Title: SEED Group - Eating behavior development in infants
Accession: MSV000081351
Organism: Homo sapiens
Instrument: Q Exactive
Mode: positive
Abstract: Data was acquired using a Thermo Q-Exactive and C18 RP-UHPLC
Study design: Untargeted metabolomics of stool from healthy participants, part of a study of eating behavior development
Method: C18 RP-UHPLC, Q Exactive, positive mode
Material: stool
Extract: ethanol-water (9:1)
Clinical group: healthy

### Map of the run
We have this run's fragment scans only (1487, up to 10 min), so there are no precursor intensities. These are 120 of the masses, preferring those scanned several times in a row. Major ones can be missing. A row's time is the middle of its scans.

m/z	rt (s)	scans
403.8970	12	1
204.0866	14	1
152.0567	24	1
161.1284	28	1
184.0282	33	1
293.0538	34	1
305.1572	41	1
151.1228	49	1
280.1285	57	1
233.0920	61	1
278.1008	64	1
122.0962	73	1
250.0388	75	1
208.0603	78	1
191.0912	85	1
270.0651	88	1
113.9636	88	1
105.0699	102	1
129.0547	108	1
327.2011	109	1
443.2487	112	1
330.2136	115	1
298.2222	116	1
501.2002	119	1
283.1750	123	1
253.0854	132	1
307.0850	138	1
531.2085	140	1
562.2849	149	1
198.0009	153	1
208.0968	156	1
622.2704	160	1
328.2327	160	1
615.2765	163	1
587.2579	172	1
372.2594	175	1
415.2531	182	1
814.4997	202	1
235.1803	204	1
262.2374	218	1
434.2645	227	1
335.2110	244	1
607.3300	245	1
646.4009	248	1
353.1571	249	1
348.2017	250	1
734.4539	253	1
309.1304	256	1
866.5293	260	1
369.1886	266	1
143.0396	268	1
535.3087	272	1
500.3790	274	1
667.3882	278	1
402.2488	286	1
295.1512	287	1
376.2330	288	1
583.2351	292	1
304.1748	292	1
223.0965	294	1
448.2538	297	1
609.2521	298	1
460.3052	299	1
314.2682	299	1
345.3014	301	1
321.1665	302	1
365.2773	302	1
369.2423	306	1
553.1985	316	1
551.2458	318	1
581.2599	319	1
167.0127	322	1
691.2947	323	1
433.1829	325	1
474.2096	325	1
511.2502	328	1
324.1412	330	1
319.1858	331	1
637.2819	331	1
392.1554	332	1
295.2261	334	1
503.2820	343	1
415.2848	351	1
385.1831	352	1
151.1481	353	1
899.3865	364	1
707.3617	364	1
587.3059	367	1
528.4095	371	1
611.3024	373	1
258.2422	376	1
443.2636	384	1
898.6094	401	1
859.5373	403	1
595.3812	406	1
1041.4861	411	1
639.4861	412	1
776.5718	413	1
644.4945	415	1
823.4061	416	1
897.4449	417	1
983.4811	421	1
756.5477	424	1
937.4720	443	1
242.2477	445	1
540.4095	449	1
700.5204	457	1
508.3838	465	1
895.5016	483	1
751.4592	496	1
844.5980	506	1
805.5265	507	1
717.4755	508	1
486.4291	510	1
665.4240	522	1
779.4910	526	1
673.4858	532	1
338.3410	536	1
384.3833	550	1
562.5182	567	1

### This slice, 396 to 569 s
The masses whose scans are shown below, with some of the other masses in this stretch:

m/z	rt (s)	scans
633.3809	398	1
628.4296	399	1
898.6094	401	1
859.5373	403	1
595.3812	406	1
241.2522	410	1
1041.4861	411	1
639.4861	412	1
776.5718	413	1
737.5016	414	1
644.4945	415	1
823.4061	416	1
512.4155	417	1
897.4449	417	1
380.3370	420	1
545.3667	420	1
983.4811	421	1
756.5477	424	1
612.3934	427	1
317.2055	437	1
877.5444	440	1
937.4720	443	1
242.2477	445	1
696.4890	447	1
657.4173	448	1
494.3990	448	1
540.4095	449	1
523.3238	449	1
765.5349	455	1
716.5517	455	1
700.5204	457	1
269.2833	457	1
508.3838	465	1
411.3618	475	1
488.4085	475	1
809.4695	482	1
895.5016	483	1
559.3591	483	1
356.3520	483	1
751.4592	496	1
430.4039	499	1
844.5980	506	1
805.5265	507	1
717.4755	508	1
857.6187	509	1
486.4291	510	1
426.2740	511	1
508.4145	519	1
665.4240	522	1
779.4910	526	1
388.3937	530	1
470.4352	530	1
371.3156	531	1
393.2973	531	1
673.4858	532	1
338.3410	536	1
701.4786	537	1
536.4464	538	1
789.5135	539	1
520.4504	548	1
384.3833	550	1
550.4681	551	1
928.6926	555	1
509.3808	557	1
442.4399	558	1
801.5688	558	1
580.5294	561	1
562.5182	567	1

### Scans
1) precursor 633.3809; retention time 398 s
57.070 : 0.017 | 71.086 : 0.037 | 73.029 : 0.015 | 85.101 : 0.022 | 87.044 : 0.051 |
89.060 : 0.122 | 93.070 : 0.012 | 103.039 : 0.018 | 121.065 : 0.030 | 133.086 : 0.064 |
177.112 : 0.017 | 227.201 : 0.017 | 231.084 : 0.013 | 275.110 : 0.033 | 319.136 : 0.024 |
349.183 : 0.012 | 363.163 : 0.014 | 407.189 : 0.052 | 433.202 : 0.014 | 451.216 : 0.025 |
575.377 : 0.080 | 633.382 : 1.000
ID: [M+Na]+ of C30H58O12; a weak lead is CCCCCCCCCCCC(=O)OCCOCCOCCOCCOCCOCCOCCOCCOCC(=O)O or something close to it. This ion alone may not settle the call.
Fragment ions: 57.070 C4H9+; 71.086 C5H11+; 73.029 C3H5O2+; 85.101 C6H13+; 87.044 C4H7O2+; 89.060 C4H9O2+; 93.070 C7H9+; 103.039 C4H7O3+; 121.065 C8H9O+; 177.112 C8H17O4+; 227.201 C14H27O2+; 231.084 C8H16NaO6+; 275.110 C10H20NaO7+; 319.136 C12H24NaO8+; 349.183 C14H30NaO8+; 433.202 C18H34NaO10+; 633.382 C30H58NaO12+ (precursor)

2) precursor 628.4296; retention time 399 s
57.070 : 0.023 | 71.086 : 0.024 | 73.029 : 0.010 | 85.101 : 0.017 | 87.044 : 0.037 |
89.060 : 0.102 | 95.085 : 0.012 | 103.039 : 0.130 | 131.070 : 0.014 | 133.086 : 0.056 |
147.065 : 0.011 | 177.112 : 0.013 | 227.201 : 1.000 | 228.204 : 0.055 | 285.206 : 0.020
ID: Appears at about the same time as scan 1, and the two masses fit one molecule, C30H58O12, as [M+Na]+ there and [M+NH4]+ here. So this ion is probably C30H62NO12+.
Ranked candidates for C30H58O12 [M+NH4]+: CCCCCCCCCCCC(=O)OCCOCCOCCOCCOCCOCCOCCOCCOCC(=O)O (0.45); CCCCCCCCCCCC(=O)OCCOC(=O)COCCOCCOCCOCCOCCOCCOCCO (in silico) (0.06); other (0.49)
Fragment ions: 89.060 C4H9O2+; 103.039 C4H7O3+; 227.201 C14H27O2+

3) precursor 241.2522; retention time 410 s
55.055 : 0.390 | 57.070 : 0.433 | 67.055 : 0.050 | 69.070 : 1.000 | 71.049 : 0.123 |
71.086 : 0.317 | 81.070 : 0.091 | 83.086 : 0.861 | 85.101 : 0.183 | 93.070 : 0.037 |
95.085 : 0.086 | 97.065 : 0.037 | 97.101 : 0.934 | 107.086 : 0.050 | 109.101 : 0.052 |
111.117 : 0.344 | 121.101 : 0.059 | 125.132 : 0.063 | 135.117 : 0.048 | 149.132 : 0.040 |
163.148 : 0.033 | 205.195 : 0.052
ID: The ion is C16H33O+.
Fragment ions: 55.055 C4H7+; 57.070 C4H9+; 67.055 C5H7+; 69.070 C5H9+; 71.049 C4H7O+; 71.086 C5H11+; 81.070 C6H9+; 83.086 C6H11+; 85.101 C6H13+; 95.085 C7H11+; 97.101 C7H13+; 109.101 C8H13+; 111.117 C8H15+; 125.132 C9H17+

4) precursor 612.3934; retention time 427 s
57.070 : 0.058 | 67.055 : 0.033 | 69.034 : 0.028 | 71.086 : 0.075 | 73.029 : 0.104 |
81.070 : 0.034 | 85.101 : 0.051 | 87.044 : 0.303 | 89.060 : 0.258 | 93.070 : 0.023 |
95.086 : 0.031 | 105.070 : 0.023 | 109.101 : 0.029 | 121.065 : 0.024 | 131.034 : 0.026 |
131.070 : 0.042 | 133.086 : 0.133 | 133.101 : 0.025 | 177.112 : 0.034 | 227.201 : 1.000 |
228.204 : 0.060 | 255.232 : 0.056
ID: By mass alone: 89.060 C4H9O2+, 87.044 C4H7O2+, 85.101 C6H13+, 73.029 C3H5O2+, 71.086 C5H11+, 57.070 C4H9+. Often a marker: 89.060 (polyethylene glycol unit); isomers are possible. Candidate ion formulas, none certain: C29H58NO12+ 0.23. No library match.

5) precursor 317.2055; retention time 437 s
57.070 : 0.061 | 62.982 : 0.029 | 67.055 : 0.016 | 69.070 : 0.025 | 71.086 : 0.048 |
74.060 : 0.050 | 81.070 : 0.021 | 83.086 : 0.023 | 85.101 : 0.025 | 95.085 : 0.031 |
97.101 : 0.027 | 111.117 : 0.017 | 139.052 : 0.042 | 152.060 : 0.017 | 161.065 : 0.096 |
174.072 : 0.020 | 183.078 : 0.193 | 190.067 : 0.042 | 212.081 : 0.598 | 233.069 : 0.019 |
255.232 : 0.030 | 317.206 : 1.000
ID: By mass alone: 95.085 C7H11+, 74.060 C3H8NO+, 71.086 C5H11+, 57.070 C4H9+. No confident formula. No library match.

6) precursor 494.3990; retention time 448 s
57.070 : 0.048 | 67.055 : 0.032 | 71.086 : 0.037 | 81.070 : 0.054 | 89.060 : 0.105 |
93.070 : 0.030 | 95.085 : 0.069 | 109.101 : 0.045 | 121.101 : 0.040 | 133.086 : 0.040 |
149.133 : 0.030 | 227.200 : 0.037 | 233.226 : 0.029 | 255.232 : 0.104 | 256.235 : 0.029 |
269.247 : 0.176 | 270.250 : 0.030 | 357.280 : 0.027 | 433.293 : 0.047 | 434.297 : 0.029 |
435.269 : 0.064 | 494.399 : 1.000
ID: By mass alone: 149.133 C11H17+, 121.101 C9H13+, 109.101 C8H13+, 95.085 C7H11+, 93.070 C7H9+, 89.060 C4H9O2+, 81.070 C6H9+, 71.086 C5H11+, 67.055 C5H7+, 57.070 C4H9+. Often a marker: 89.060 (polyethylene glycol unit); isomers are possible. No confident formula. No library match.

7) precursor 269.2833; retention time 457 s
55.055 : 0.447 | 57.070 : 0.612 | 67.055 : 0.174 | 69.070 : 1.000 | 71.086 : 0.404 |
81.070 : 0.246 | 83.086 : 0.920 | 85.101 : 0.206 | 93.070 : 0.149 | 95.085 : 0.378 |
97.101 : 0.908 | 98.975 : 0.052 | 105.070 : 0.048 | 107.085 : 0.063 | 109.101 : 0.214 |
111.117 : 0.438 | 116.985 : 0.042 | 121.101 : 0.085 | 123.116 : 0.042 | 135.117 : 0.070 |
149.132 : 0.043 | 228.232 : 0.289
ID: A weak lead: FOH 18:1, C18H36O, [M+H]+.
Fragment ions: 55.055 C4H7+; 57.070 C4H9+; 67.055 C5H7+; 69.070 C5H9+; 71.086 C5H11+; 81.070 C6H9+; 83.086 C6H11+; 85.101 C6H13+; 95.085 C7H11+; 97.101 C7H13+; 109.101 C8H13+; 111.117 C8H15+; 123.116 C9H15+

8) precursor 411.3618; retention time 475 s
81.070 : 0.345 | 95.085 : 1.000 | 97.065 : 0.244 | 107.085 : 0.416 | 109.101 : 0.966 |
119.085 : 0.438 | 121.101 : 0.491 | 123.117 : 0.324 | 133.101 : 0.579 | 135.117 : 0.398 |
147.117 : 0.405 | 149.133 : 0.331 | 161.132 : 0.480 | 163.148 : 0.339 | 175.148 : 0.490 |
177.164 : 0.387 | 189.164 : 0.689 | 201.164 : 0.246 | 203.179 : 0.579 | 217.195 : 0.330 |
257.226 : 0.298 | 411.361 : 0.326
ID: The ion is C29H47O+. Likely class: Prenol lipids.
Fragment ions: 81.070 C6H9+; 95.085 C7H11+; 97.065 C6H9O+; 107.085 C8H11+; 109.101 C8H13+; 119.085 C9H11+; 121.101 C9H13+; 123.117 C9H15+; 135.117 C10H15+; 147.117 C11H15+; 149.133 C11H17+; 161.132 C12H17+; 163.148 C12H19+; 175.148 C13H19+; 177.164 C13H21+; 189.164 C14H21+; 201.164 C15H21+; 203.179 C15H23+; 217.195 C16H25+; 257.226 C19H29+; 411.361 C29H47O+ (precursor)

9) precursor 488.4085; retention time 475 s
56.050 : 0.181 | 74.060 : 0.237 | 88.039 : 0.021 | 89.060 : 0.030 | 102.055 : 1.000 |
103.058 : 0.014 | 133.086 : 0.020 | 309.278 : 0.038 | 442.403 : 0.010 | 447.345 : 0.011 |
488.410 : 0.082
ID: Level 4: C31H53NO3 | [M+H]+.
Fragment ions: 56.050 C3H6N+; 74.060 C3H8NO+; 102.055 C4H8NO2+; 488.410 C31H54NO3+ (precursor)

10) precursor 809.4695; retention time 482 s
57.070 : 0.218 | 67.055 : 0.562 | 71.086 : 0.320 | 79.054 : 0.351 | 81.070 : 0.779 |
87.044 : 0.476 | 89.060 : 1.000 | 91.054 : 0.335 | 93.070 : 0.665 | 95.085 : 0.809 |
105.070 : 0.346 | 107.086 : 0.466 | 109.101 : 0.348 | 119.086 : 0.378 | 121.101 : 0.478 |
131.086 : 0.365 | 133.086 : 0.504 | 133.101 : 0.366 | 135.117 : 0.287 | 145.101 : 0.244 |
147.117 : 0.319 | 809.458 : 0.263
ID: C43H69O14+ fits the precursor's mass; [M+H]+ of C43H68O14. Structure not assigned.
Fragment ions: 57.070 C4H9+; 67.055 C5H7+; 71.086 C5H11+; 79.054 C6H7+; 81.070 C6H9+; 87.044 C4H7O2+; 89.060 C4H9O2+; 91.054 C7H7+; 93.070 C7H9+; 95.085 C7H11+; 105.070 C8H9+; 107.086 C8H11+; 109.101 C8H13+; 119.086 C9H11+; 121.101 C9H13+; 131.086 C10H11+; 135.117 C10H15+; 145.101 C11H13+; 147.117 C11H15+

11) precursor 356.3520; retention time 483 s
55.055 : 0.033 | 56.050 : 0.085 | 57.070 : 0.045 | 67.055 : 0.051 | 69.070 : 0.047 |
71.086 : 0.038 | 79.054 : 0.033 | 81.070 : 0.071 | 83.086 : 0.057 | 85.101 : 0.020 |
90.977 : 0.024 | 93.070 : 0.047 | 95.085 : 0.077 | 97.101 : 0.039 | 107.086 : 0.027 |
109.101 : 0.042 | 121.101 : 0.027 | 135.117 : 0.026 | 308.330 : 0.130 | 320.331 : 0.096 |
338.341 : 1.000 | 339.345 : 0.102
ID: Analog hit: FA 22:1 | [M+H]+ | delta +17.0265 | +H3N. That gives C22H46NO2+. The scaffold is a hypothesis.
Fragment ions: 55.055 C4H7+; 57.070 C4H9+; 67.055 C5H7+; 69.070 C5H9+; 71.086 C5H11+; 81.070 C6H9+; 83.086 C6H11+; 85.101 C6H13+; 93.070 C7H9+; 95.085 C7H11+; 97.101 C7H13+; 107.086 C8H11+; 109.101 C8H13+; 121.101 C9H13+; 135.117 C10H15+; 320.331 C22H42N+ loss of 2 H2O; 338.341 C22H44NO+ loss of H2O

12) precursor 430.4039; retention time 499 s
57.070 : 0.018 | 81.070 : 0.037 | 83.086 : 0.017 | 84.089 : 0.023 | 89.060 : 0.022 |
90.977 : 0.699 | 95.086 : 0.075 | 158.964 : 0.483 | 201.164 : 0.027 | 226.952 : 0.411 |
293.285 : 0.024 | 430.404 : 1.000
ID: By mass alone: 95.086 C7H11+, 81.070 C6H9+. No confident formula. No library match.

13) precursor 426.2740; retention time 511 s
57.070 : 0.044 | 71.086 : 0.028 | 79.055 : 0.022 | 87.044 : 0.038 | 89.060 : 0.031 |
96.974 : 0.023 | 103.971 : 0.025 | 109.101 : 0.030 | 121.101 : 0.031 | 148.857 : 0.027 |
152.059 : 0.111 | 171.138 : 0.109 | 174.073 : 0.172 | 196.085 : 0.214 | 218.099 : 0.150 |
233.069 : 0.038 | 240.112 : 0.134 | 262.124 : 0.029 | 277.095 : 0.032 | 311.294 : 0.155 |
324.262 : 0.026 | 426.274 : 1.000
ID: By mass alone: 121.101 C9H13+, 109.101 C8H13+, 89.060 C4H9O2+, 87.044 C4H7O2+, 79.055 C6H7+, 71.086 C5H11+, 57.070 C4H9+. No confident formula. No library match.

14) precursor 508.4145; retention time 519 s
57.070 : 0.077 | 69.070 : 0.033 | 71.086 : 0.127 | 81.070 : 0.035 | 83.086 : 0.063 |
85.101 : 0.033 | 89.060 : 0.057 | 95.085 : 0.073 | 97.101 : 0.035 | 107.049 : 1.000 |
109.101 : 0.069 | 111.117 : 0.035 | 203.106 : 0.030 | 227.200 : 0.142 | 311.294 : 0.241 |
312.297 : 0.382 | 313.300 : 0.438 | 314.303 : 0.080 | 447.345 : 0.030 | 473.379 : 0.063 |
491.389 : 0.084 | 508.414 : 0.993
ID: Ion formula probably C34H54NO2+.
Fragment ions: 57.070 C4H9+; 71.086 C5H11+; 83.086 C6H11+; 95.085 C7H11+; 107.049 C7H7O+; 109.101 C8H13+; 227.200 C14H27O2+; 311.294 C20H39O2+; 473.379 C34H49O+ loss of H2O + NH3; 491.389 C34H51O2+ loss of NH3; 508.414 C34H54NO2+ (precursor)

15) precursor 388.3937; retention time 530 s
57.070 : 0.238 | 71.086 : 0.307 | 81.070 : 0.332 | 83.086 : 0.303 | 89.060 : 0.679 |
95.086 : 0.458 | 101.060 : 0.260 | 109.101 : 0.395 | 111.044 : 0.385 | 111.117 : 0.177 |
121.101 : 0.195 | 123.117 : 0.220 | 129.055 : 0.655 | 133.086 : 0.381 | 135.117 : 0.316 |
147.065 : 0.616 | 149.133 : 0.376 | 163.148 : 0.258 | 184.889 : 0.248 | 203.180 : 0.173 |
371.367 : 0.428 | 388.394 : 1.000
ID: Ion formula probably C27H50N+. Likely class: Steroids and steroid derivatives.
Fragment ions: 57.070 C4H9+; 71.086 C5H11+; 81.070 C6H9+; 83.086 C6H11+; 95.086 C7H11+; 109.101 C8H13+; 111.117 C8H15+; 121.101 C9H13+; 123.117 C9H15+; 135.117 C10H15+; 149.133 C11H17+; 163.148 C12H19+; 203.180 C15H23+; 371.367 C27H47+ loss of NH3; 388.394 C27H50N+ (precursor)

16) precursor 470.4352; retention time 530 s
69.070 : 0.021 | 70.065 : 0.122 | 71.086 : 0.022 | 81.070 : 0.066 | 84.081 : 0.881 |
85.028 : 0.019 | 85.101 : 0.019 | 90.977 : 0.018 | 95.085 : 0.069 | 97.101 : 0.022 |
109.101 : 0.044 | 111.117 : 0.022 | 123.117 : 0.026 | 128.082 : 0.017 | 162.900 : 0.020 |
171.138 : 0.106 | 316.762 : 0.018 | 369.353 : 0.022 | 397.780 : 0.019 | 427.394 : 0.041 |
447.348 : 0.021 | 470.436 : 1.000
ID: Candidate ion formulas, none certain: C32H56NO+ 0.75. The first would be C32H55NO as [M+H]+. Under C32H56NO+: assigned ions: 427.394 C30H51O+, 109.101 C8H13+, 95.085 C7H11+, 84.081 C5H10N+, 81.070 C6H9+, 70.065 C4H8N+. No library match.

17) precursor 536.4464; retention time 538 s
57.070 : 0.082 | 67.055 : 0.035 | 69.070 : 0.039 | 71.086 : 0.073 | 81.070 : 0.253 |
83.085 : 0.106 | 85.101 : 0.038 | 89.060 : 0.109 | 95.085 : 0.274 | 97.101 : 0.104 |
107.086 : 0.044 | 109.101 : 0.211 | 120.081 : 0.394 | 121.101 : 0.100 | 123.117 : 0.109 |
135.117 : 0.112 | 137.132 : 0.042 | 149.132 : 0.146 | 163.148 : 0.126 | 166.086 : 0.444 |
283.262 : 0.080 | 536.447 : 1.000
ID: C36H57NO2, [M+H]+, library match (level 2). SMILES CC(C)CCCC(C)C1CCC2C3CCC4CC(NC(Cc5ccccc5)C(=O)O)CCC4(C)C3CCC12C.
Fragment ions: 57.070 C4H9+ (piece *CC(C)C); 67.055 C5H7+; 69.070 C5H9+; 71.086 C5H11+ (piece *CCC(C)C); 81.070 C6H9+; 83.085 C6H11+; 95.085 C7H11+; 97.101 C7H13+; 107.086 C8H11+; 109.101 C8H13+; 120.081 C8H10N+ phenylalanine immonium; 121.101 C9H13+; 123.117 C9H15+; 135.117 C10H15+; 137.132 C10H17+; 149.132 C11H17+; 163.148 C12H19+; 166.086 C9H12NO2+ (piece *NC(Cc1ccccc1)C(=O)O); 536.447 C36H58NO2+ (precursor)

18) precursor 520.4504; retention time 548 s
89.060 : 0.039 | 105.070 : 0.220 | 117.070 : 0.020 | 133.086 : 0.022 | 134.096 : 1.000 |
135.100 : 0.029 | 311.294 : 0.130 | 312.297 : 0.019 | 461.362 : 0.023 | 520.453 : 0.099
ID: By mass alone: 134.096 C9H12N+, 105.070 C8H9+. No confident formula. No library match.

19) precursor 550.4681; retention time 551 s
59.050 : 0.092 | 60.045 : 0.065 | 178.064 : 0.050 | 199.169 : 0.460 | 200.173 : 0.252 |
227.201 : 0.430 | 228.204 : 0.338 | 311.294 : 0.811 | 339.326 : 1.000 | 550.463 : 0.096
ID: Ion formula probably C30H64NO7+. This scan alone may not settle the call. Much of the strong signal is not assigned to this ion.

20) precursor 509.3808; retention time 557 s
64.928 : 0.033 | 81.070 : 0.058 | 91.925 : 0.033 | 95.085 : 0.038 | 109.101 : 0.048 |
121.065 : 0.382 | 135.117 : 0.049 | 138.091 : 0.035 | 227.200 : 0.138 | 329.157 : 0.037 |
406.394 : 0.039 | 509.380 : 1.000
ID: By mass alone: 135.117 C10H15+, 109.101 C8H13+, 95.085 C7H11+, 81.070 C6H9+. Candidate ion formulas, none certain: C30H53O6+ 0.20. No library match.

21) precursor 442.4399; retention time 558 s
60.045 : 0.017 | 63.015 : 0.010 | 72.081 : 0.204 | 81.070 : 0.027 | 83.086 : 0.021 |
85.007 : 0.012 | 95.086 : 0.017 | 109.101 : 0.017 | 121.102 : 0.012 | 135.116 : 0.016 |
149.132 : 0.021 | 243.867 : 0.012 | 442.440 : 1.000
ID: C31H56N+; most likely C31H55N as [M+H]+. No structure assigned. Likely class: Steroids and steroid derivatives.
Ranked candidates for C31H55N [M+H]+: CC(C)CCCC(C)C1CCC2C3CCC4CC(N5CCCC5)CCC4(C)C3CCC12C (in silico) (0.11); other (0.89)
Fragment ions: 72.081 C4H10N+; 81.070 C6H9+; 83.086 C6H11+; 95.086 C7H11+; 109.101 C8H13+; 121.102 C9H13+; 135.116 C10H15+; 149.132 C11H17+; 442.440 C31H56N+ (precursor)

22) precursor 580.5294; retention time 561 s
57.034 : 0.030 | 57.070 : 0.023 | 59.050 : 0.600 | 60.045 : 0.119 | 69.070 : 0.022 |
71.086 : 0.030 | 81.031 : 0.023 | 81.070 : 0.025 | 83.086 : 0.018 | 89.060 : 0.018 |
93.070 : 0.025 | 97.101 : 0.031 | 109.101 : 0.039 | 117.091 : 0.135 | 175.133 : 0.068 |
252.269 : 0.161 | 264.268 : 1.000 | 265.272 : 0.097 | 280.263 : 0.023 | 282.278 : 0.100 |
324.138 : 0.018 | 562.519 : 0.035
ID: C36H70NO4+; most likely C36H69NO4 as [M+H]+. No structure assigned.
Fragment ions: 59.050 C3H7O+; 60.045 C2H6NO+; 117.091 C6H13O2+; 175.133 C9H19O3+; 252.269 C17H34N+; 264.268 C18H34N+; 282.278 C18H36NO+

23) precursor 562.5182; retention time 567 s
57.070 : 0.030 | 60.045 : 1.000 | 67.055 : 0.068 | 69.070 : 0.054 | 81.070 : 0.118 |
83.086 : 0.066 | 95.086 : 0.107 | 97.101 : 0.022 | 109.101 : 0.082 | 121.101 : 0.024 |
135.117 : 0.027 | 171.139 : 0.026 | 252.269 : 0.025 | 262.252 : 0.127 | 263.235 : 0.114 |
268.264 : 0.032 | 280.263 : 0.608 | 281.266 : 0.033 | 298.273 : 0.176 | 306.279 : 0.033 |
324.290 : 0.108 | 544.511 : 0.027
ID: A weak lead: Cer 36:2;O3, C36H69NO4, [M+H-H2O]+.
Fragment ions: 60.045 C2H6NO+; 67.055 C5H7+; 69.070 C5H9+; 81.070 C6H9+; 83.086 C6H11+; 95.086 C7H11+; 109.101 C8H13+; 262.252 C18H32N+; 280.263 C18H34NO+; 298.273 C18H36NO2+; 324.290 C20H38NO2+

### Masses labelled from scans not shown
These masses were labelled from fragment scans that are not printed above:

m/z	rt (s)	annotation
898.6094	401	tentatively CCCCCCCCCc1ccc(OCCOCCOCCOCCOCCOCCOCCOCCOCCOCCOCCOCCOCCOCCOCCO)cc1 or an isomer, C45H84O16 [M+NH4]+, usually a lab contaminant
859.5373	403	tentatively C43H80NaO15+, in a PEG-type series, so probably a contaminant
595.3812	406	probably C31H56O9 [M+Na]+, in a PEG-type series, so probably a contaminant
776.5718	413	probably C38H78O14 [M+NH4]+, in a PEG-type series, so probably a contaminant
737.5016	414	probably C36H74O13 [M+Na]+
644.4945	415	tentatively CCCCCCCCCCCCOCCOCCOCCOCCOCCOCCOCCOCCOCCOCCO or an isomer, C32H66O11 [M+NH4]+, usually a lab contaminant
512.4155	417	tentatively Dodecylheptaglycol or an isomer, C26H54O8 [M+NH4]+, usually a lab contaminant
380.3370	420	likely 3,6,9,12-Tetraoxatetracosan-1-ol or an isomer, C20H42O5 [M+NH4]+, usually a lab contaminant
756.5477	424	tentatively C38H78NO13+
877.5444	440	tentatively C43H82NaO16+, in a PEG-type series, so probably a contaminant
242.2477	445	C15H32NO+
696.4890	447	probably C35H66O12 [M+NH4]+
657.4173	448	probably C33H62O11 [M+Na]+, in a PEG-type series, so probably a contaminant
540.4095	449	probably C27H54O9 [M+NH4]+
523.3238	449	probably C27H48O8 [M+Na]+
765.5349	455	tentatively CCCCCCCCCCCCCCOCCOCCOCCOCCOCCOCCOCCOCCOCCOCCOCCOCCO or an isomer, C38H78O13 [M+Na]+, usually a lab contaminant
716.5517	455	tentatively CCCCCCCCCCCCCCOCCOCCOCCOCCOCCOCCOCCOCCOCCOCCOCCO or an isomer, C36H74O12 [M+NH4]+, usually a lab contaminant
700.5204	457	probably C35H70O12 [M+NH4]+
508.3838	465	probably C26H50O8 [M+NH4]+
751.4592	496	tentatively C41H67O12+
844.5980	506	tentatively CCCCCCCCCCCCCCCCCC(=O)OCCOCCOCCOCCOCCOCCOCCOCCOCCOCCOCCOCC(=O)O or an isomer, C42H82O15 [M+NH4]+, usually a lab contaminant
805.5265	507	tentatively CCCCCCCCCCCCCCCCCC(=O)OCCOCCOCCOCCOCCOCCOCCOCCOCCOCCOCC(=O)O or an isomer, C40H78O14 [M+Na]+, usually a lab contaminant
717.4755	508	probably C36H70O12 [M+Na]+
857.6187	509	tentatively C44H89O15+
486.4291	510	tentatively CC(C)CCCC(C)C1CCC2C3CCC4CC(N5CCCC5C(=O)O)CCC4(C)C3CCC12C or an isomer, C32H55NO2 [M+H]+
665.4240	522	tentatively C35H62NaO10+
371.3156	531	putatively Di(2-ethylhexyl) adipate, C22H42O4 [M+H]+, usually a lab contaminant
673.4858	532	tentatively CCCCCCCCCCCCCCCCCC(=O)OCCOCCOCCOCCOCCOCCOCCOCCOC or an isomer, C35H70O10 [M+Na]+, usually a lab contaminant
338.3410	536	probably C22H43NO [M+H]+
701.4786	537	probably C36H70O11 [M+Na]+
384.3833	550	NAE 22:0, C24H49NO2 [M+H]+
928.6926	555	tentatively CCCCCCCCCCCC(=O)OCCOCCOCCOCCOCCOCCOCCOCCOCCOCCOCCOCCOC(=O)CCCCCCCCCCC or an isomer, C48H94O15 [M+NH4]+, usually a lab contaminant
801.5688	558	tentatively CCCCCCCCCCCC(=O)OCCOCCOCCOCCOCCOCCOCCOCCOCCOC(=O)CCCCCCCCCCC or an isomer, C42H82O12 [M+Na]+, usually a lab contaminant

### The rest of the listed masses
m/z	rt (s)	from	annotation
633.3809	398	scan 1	tentatively CCCCCCCCCCCC(=O)OCCOCCOCCOCCOCCOCCOCCOCCOCC(=O)O or an isomer, C30H58O12 [M+Na]+, usually a lab contaminant
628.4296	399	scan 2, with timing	probably [M+NH4]+ of the molecule that gives 633.3809 (C30H58O12), usually a lab contaminant
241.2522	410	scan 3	C16H33O+
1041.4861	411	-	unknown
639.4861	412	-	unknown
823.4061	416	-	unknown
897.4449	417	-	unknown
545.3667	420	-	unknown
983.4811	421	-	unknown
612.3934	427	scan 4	unknown
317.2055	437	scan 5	unknown
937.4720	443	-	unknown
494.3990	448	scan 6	unknown
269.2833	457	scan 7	tentatively FOH 18:1, C18H36O [M+H]+
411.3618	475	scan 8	C29H47O+
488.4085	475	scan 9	probably C31H53NO3 [M+H]+
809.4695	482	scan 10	probably C43H68O14 [M+H]+
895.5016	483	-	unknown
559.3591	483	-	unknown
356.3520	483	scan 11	C22H46NO2+
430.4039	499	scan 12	unknown
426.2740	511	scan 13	unknown
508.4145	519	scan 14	tentatively C34H54NO2+
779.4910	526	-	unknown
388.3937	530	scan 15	tentatively C27H50N+
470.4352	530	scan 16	unknown
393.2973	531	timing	probably [M+Na]+ of the molecule that gives 371.3156 (putatively Di(2-ethylhexyl) adipate), usually a lab contaminant
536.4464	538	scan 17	putatively CC(C)CCCC(C)C1CCC2C3CCC4CC(NC(Cc5ccccc5)C(=O)O)CCC4(C)C3CCC12C, C36H57NO2 [M+H]+
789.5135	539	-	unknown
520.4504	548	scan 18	unknown
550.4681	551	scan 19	tentatively C30H64NO7+ (the spectrum may be mixed)
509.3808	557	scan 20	unknown
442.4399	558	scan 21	probably C31H55N [M+H]+
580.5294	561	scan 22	probably C36H69NO4 [M+H]+
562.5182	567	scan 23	tentatively Cer 36:2;O3, C36H69NO4 [M+H-H2O]+

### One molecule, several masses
- At 398 s, 2 masses probably come from one molecule, tentatively CCCCCCCCCCCC(=O)OCCOCCOCCOCCOCCOCCOCCOCCOCC(=O)O or an isomer (C30H58O12), usually a lab contaminant: 633.3809 [M+Na]+ and 628.4296 [M+NH4]+.
- At 531 s, 2 masses probably come from one molecule, putatively Di(2-ethylhexyl) adipate (C22H42O4), usually a lab contaminant: 371.3156 [M+H]+ and 393.2973 [M+Na]+.